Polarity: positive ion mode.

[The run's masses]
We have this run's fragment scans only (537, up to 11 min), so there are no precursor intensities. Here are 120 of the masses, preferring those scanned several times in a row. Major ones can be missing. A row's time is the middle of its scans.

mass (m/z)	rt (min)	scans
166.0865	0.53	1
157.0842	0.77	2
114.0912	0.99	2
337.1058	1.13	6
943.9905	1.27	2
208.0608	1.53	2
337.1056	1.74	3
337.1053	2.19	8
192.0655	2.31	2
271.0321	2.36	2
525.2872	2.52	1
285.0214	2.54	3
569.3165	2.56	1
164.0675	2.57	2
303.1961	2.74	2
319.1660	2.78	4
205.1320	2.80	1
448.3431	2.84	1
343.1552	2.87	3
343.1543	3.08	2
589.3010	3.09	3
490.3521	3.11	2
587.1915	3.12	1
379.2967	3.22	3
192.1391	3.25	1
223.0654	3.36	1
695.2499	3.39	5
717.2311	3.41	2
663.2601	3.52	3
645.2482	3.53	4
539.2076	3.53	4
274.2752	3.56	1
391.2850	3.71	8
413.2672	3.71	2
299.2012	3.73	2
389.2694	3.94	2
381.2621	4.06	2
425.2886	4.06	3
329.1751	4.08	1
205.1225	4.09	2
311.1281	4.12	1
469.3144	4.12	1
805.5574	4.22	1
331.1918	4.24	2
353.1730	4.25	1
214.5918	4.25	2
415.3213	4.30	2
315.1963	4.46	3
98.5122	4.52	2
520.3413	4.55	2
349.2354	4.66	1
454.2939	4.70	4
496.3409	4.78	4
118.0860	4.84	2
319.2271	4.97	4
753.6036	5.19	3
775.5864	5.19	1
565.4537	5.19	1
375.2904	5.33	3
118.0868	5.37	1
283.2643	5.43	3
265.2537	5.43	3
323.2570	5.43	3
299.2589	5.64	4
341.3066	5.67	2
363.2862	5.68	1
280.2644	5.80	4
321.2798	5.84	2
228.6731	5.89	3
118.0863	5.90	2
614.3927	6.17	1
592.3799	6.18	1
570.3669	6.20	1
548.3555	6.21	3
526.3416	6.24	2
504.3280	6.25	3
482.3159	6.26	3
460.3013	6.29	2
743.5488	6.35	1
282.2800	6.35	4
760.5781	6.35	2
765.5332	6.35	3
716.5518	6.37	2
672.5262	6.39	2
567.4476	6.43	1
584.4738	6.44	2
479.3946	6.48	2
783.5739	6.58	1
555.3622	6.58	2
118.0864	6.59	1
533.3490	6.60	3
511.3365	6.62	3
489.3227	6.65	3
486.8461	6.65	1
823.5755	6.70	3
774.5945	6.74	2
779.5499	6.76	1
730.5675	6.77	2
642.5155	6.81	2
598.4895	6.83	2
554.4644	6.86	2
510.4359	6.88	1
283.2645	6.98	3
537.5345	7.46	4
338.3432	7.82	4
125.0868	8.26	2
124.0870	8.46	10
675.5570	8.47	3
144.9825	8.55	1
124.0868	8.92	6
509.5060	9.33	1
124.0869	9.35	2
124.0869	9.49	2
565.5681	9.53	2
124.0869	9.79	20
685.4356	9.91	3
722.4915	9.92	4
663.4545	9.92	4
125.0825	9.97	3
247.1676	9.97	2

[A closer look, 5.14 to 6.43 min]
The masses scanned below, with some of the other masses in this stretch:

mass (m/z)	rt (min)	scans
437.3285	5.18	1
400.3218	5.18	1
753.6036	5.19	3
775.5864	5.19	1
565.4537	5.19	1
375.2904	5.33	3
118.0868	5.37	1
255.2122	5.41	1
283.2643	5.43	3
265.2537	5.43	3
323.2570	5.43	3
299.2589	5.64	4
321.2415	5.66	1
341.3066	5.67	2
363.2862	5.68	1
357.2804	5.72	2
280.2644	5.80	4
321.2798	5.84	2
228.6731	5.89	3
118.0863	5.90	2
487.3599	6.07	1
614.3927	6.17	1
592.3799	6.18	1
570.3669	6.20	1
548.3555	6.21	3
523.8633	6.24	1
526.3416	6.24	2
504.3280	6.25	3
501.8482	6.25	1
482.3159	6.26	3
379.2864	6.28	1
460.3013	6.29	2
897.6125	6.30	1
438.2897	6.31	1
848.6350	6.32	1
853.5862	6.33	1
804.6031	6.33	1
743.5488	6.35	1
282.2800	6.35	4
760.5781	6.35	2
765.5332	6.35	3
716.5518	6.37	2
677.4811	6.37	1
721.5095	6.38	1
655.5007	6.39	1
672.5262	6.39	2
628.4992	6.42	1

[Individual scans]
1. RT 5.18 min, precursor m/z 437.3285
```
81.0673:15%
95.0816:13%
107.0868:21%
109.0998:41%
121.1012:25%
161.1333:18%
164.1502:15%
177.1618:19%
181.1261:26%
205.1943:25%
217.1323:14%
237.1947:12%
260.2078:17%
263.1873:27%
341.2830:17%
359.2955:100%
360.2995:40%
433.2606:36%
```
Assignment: Tentative composition C26H45O5+. A better scan would help confirm this.

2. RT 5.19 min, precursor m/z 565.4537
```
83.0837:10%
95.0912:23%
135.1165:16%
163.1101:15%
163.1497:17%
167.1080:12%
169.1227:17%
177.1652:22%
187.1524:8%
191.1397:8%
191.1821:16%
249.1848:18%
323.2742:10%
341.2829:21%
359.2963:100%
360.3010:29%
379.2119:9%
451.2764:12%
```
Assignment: Low-mass fragments fit 169.1227 C10H17O2+, 135.1165 C10H15+.

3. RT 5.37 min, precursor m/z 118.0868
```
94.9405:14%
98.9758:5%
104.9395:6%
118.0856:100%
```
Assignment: Tentative composition C5H12NO2+.

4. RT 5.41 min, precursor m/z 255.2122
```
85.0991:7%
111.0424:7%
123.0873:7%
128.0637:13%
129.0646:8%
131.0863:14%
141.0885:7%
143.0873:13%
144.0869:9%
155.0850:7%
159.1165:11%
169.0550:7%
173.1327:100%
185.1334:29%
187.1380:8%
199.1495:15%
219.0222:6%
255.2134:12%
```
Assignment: Tentative composition C19H27+. Possibly formed in the source.
Peak assignments:
  131.0863 = C10H11+
  155.0850 = C12H11+
  159.1165 = C12H15+
  173.1327 = C13H17+
  185.1334 = C14H17+
  255.2134 = C19H27+ (precursor)

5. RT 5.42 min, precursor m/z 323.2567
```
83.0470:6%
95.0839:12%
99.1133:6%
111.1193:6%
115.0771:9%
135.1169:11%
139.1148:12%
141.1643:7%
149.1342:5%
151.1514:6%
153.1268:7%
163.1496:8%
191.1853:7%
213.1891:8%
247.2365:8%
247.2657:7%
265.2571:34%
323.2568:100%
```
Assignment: Tentative composition C20H35O3+. A better scan would help confirm this.

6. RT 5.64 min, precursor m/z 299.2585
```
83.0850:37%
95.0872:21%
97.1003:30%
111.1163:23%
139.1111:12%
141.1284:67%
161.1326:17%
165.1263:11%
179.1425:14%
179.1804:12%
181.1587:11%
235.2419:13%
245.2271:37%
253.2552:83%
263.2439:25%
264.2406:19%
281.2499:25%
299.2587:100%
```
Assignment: Ion C18H35O3+, likely [M+H]+ of C18H34O3; structure open.
Possible structures for C18H34O3 [M+H]+ (probability):
  10-Oxooctadecanoic acid, CCCCCCCCC(=O)CCCCCCCCC(=O)O: 0.26
  FA 18:1+1O, CCCCCCCCC1OC1CCCCCCCC(=O)O: 0.05
  other: 0.69
Peak assignments:
  83.0850 = C6H11+
  97.1003 = C7H13+
  111.1163 = C8H15+
  139.1111 = C9H15O+
  141.1284 = C9H17O+
  161.1326 = C12H17+
  179.1804 = C13H23+
  181.1587 = C12H21O+
  235.2419 = C17H31+
  245.2271 = C18H29+
  299.2587 = C18H35O3+ (precursor)

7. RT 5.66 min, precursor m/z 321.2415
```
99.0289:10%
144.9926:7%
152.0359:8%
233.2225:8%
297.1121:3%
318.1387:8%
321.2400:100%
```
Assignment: Appears at about the same time as scan 6, and the two masses fit one molecule, C18H34O3, as [M+H]+ there and [M+Na]+ here. So this ion is probably C18H34NaO3+.

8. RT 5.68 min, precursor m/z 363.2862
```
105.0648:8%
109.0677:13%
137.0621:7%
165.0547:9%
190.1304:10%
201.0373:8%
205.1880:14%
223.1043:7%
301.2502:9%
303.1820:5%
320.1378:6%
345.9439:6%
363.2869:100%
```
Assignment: The ion is C21H40NaO3+. Another ion of the same compound would help confirm this.

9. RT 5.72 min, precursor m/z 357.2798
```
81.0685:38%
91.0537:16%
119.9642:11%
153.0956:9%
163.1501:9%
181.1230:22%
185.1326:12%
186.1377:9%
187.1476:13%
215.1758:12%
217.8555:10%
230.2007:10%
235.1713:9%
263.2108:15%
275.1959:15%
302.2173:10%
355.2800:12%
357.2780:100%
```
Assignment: Tentative composition C24H37O2+.

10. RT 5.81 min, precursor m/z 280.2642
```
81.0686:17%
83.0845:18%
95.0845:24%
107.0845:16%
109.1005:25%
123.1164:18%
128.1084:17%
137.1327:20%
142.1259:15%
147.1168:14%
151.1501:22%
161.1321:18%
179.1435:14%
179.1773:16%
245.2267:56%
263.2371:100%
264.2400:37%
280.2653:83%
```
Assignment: Likely the lipid FA 18:2 amide (C18H33NO, [M+H]+).
Peak assignments:
  83.0845 = C6H11+
  95.0845 = C7H11+
  107.0845 = C8H11+
  109.1005 = C8H13+
  123.1164 = C9H15+
  137.1327 = C10H17+
  147.1168 = C11H15+
  179.1435 = C12H19O+
  245.2267 = C18H29+
  263.2371 = C18H31O+
  280.2653 = C18H34NO+ (precursor)

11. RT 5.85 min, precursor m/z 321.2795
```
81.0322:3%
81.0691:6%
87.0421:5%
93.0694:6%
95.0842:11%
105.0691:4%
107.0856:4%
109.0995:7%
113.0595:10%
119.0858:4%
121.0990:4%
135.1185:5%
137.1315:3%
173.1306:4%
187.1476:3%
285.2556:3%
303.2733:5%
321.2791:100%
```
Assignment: The ion is C21H37O2+.

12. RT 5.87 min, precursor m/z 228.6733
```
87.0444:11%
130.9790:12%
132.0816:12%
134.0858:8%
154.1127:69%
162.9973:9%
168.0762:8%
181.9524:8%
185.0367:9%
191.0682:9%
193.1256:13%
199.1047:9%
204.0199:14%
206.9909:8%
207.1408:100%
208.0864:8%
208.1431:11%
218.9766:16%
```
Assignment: No annotation.

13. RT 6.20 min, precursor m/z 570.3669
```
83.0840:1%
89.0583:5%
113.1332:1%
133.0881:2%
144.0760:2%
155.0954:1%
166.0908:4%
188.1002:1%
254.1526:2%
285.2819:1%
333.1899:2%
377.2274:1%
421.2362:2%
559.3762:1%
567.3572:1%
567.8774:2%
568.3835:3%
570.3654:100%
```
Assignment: Low-mass fragments fit 144.0760 C5H10N3O2+, 113.1332 C8H17+.

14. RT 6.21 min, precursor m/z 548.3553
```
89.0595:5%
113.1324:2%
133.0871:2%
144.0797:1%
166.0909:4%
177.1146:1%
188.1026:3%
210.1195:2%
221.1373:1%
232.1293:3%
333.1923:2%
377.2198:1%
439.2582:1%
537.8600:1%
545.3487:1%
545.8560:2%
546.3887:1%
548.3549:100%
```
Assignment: Low-mass fragments fit 113.1324 C8H17+, 89.0595 C4H9O2+.

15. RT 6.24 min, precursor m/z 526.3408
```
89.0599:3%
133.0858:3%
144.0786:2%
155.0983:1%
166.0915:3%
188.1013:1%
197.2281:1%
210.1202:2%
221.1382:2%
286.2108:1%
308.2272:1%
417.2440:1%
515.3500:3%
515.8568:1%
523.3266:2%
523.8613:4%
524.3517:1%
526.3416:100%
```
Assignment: Low-mass fragments fit 89.0599 C4H9O2+.

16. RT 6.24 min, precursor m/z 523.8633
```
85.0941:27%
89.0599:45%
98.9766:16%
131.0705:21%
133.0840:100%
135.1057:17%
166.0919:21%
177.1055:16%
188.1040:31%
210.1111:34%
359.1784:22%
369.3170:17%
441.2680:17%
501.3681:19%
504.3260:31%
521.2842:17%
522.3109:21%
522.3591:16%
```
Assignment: Low-mass fragments fit 131.0705 C6H11O3+, 89.0599 C4H9O2+.

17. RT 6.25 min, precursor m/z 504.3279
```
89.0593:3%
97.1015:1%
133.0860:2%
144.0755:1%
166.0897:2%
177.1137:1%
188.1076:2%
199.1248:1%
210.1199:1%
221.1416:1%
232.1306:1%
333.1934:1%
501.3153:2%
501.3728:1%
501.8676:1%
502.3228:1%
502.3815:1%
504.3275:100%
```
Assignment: Low-mass fragments fit 144.0755 C5H10N3O2+, 97.1015 C7H13+, 89.0593 C4H9O2+.

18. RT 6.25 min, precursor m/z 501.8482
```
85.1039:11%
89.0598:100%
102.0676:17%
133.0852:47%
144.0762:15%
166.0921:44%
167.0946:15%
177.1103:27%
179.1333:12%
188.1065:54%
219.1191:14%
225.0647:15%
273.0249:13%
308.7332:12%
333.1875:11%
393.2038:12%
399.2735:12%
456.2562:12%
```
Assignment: Low-mass fragments fit 144.0762 C5H10N3O2+, 89.0598 C4H9O2+.

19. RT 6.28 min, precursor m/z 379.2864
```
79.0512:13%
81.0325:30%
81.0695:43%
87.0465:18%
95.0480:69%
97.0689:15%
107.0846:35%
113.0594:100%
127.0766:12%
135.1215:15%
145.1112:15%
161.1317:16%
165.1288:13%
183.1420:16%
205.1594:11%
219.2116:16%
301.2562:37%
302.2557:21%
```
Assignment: Tentative composition C23H39O4+. A better scan would help confirm this.
Possible structures for C23H38O4 [M+H]+ (probability):
  CC(=CC(=O)OC(CO)CO)CCC1C(C)=CCC2C(C)(C)CCCC12C: 0.10
  C=C1CCC2C(C)(C)CCCC2(C)C1CCC(C)=CC(=O)OCC(O)CO: 0.03
  other: 0.87
Peak assignments:
  81.0325 = C5H5O+
  81.0695 = C6H9+
  95.0480 = C6H7O+
  107.0846 = C8H11+
  113.0594 = C6H9O2+
  161.1317 = C12H17+
  205.1594 = C14H21O+
  219.2116 = C16H27+

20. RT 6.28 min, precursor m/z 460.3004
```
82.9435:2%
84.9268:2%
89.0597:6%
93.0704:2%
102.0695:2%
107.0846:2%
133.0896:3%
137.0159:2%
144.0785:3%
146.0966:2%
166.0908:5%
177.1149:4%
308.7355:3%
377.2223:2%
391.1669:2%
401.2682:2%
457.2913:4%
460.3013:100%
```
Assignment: Low-mass fragments fit 146.0966 C10H12N+, 93.0704 C7H9+, 89.0597 C4H9O2+.

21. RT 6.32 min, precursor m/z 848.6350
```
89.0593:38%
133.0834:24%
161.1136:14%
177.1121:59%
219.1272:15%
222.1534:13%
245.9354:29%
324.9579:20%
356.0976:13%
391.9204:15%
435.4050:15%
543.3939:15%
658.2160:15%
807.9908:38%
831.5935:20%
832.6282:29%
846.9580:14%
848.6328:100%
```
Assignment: Low-mass fragments fit 89.0593 C4H9O2+.

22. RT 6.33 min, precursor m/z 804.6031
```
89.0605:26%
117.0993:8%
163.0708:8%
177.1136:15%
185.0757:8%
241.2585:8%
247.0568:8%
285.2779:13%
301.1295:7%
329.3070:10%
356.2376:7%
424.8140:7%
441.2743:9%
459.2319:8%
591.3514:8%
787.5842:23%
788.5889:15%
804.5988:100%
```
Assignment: Tentative composition C40H86NO14+. Another ion of the same compound would help confirm this.

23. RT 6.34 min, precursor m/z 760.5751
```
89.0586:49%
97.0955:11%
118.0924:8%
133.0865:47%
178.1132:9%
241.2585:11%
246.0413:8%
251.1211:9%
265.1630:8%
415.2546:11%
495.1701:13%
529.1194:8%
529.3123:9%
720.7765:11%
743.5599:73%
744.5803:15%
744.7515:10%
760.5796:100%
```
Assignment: The ion is C38H82NO13+. A better scan would help confirm this.

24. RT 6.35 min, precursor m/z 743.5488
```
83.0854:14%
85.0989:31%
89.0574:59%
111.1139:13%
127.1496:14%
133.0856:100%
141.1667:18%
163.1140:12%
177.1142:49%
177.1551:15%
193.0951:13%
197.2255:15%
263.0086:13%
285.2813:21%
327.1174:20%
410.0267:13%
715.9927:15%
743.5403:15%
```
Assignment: Tentative composition C38H79O13+. Another ion of the same compound would help confirm this. Much of the strong signal is not assigned to this ion.

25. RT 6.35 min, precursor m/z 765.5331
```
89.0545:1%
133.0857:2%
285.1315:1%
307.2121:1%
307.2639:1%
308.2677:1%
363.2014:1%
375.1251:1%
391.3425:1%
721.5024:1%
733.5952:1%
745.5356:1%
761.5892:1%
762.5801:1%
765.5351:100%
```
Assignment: Tentative composition C38H78NaO13+. Another ion of the same compound would help confirm this.
Peak assignments:
  133.0857 = C6H13O3+
  307.2121 = C15H31O6+
  307.2639 = C20H35O2+
  363.2014 = C17H31O8+
  391.3425 = C22H47O5+
  721.5024 = C36H74NaO12+
  765.5351 = C38H78NaO13+ (precursor)

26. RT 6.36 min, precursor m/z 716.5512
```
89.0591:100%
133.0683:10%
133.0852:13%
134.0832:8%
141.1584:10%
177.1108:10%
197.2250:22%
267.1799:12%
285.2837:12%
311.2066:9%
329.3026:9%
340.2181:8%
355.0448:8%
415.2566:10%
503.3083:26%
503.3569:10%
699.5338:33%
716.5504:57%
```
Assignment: Tentative composition C36H78NO12+.
Peak assignments:
  89.0591 = C4H9O2+
  133.0852 = C6H13O3+
  177.1108 = C8H17O4+
  197.2250 = C14H29+
  267.1799 = C12H27O6+
  311.2066 = C14H31O7+
  329.3026 = C20H41O3+
  503.3083 = C22H47O12+
  716.5504 = C36H78NO12+ (precursor)

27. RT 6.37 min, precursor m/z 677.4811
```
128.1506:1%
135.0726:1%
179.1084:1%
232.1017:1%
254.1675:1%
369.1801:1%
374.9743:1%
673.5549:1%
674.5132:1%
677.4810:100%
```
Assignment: Tentative composition C34H70NaO11+. Another ion of the same compound would help confirm this.

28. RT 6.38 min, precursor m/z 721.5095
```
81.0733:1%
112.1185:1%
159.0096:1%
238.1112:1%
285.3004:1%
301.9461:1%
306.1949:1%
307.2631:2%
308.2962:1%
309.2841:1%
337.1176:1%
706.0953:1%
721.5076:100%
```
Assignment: Tentative composition C36H74NaO12+. Another ion of the same compound would help confirm this.

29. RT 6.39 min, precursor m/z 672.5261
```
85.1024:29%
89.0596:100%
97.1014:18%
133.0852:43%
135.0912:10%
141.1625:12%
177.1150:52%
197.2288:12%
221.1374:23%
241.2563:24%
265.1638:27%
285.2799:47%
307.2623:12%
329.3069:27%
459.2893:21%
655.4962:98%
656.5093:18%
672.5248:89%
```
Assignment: Tentative composition C34H74NO11+.
Peak assignments:
  89.0596 = C4H9O2+
  97.1014 = C7H13+
  133.0852 = C6H13O3+
  177.1150 = C11H15NO+•
  221.1374 = C10H21O5+
  265.1638 = C12H25O6+
  285.2799 = C18H37O2+
  307.2623 = C20H35O2+
  655.4962 = C34H71O11+
  672.5248 = C34H74NO11+ (precursor)

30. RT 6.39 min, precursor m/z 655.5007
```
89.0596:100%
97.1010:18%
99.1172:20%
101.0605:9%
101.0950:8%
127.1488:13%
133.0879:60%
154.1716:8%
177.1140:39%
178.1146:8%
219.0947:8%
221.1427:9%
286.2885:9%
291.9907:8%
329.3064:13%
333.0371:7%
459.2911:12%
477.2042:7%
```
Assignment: Tentative composition C34H71O11+. Class: Organooxygen compounds.
Possible structures for C34H70O11 [M+H]+ (probability):
  CCCCCCCCCCCCCCOCCOCCOCCOCCOCCOCCOCCOCCOCCOCCO: 0.32
  other: 0.68
Peak assignments:
  89.0596 = C4H9O2+
  97.1010 = C7H13+
  99.1172 = C7H15+
  101.0605 = C5H9O2+
  101.0950 = C6H13O+
  127.1488 = C9H19+
  329.3064 = C20H41O3+

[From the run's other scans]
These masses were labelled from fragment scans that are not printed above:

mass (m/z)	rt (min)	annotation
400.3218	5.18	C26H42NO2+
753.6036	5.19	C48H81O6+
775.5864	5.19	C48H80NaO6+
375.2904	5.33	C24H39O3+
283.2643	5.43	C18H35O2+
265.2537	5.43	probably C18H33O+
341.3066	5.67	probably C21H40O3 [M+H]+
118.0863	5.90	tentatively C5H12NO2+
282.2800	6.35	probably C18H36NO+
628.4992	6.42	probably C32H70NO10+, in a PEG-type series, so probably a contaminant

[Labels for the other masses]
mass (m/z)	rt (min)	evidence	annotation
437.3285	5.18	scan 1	tentatively C26H45O5+
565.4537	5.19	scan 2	unknown
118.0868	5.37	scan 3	tentatively C5H12NO2+
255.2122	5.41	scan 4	tentatively C19H27+
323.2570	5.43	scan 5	tentatively C20H35O3+
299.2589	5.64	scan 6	probably C18H34O3 [M+H]+
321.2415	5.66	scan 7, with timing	probably [M+Na]+ of the molecule that gives 299.2589 (C18H34O3)
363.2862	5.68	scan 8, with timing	probably [M+Na]+ of the molecule that gives 341.3066 (C21H40O3)
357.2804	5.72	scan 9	tentatively C24H37O2+
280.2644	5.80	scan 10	likely FA 18:2 amide, C18H33NO [M+H]+
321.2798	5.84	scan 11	probably C21H37O2+
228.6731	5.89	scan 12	unknown
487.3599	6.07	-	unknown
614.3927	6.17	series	probably an ethoxylated polymer, one of a series 44.026 Da apart in neutral mass
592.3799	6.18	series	probably an ethoxylated polymer, one of a series 44.026 Da apart in neutral mass
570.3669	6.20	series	probably an ethoxylated polymer, one of a series 44.026 Da apart in neutral mass
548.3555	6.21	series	probably an ethoxylated polymer, one of a series 44.026 Da apart in neutral mass
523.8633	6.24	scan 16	unknown
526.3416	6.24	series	probably an ethoxylated polymer, one of a series 44.026 Da apart in neutral mass
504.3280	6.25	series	probably an ethoxylated polymer, one of a series 44.026 Da apart in neutral mass
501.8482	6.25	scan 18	unknown
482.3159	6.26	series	probably an ethoxylated polymer, one of a series 44.026 Da apart in neutral mass
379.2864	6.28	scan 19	tentatively C23H39O4+
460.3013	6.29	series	probably an ethoxylated polymer, one of a series 44.026 Da apart in neutral mass
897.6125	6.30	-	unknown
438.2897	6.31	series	probably an ethoxylated polymer, one of a series 44.026 Da apart in neutral mass
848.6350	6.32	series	probably an ethoxylated polymer, one of a series 44.026 Da apart in neutral mass
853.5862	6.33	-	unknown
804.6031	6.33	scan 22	tentatively C40H86NO14+, in a PEG-type series, so probably a contaminant
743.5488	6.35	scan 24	tentatively C38H79O13+ (the spectrum may be mixed)
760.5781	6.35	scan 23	probably C38H82NO13+, in a PEG-type series, so probably a contaminant
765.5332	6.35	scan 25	tentatively C38H78NaO13+
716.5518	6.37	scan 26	tentatively C36H78NO12+, in a PEG-type series, so probably a contaminant
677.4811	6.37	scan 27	tentatively C34H70NaO11+
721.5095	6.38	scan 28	tentatively C36H74NaO12+
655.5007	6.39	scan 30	tentatively C34H71O11+
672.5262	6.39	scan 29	tentatively C34H74NO11+, in a PEG-type series, so probably a contaminant

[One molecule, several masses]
- At 5.64 min, 2 masses probably come from one molecule, C18H34O3: 299.2589 [M+H]+ and 321.2415 [M+Na]+.
- At 5.67 min, 2 masses probably come from one molecule, C21H40O3: 341.3066 [M+H]+ and 363.2862 [M+Na]+.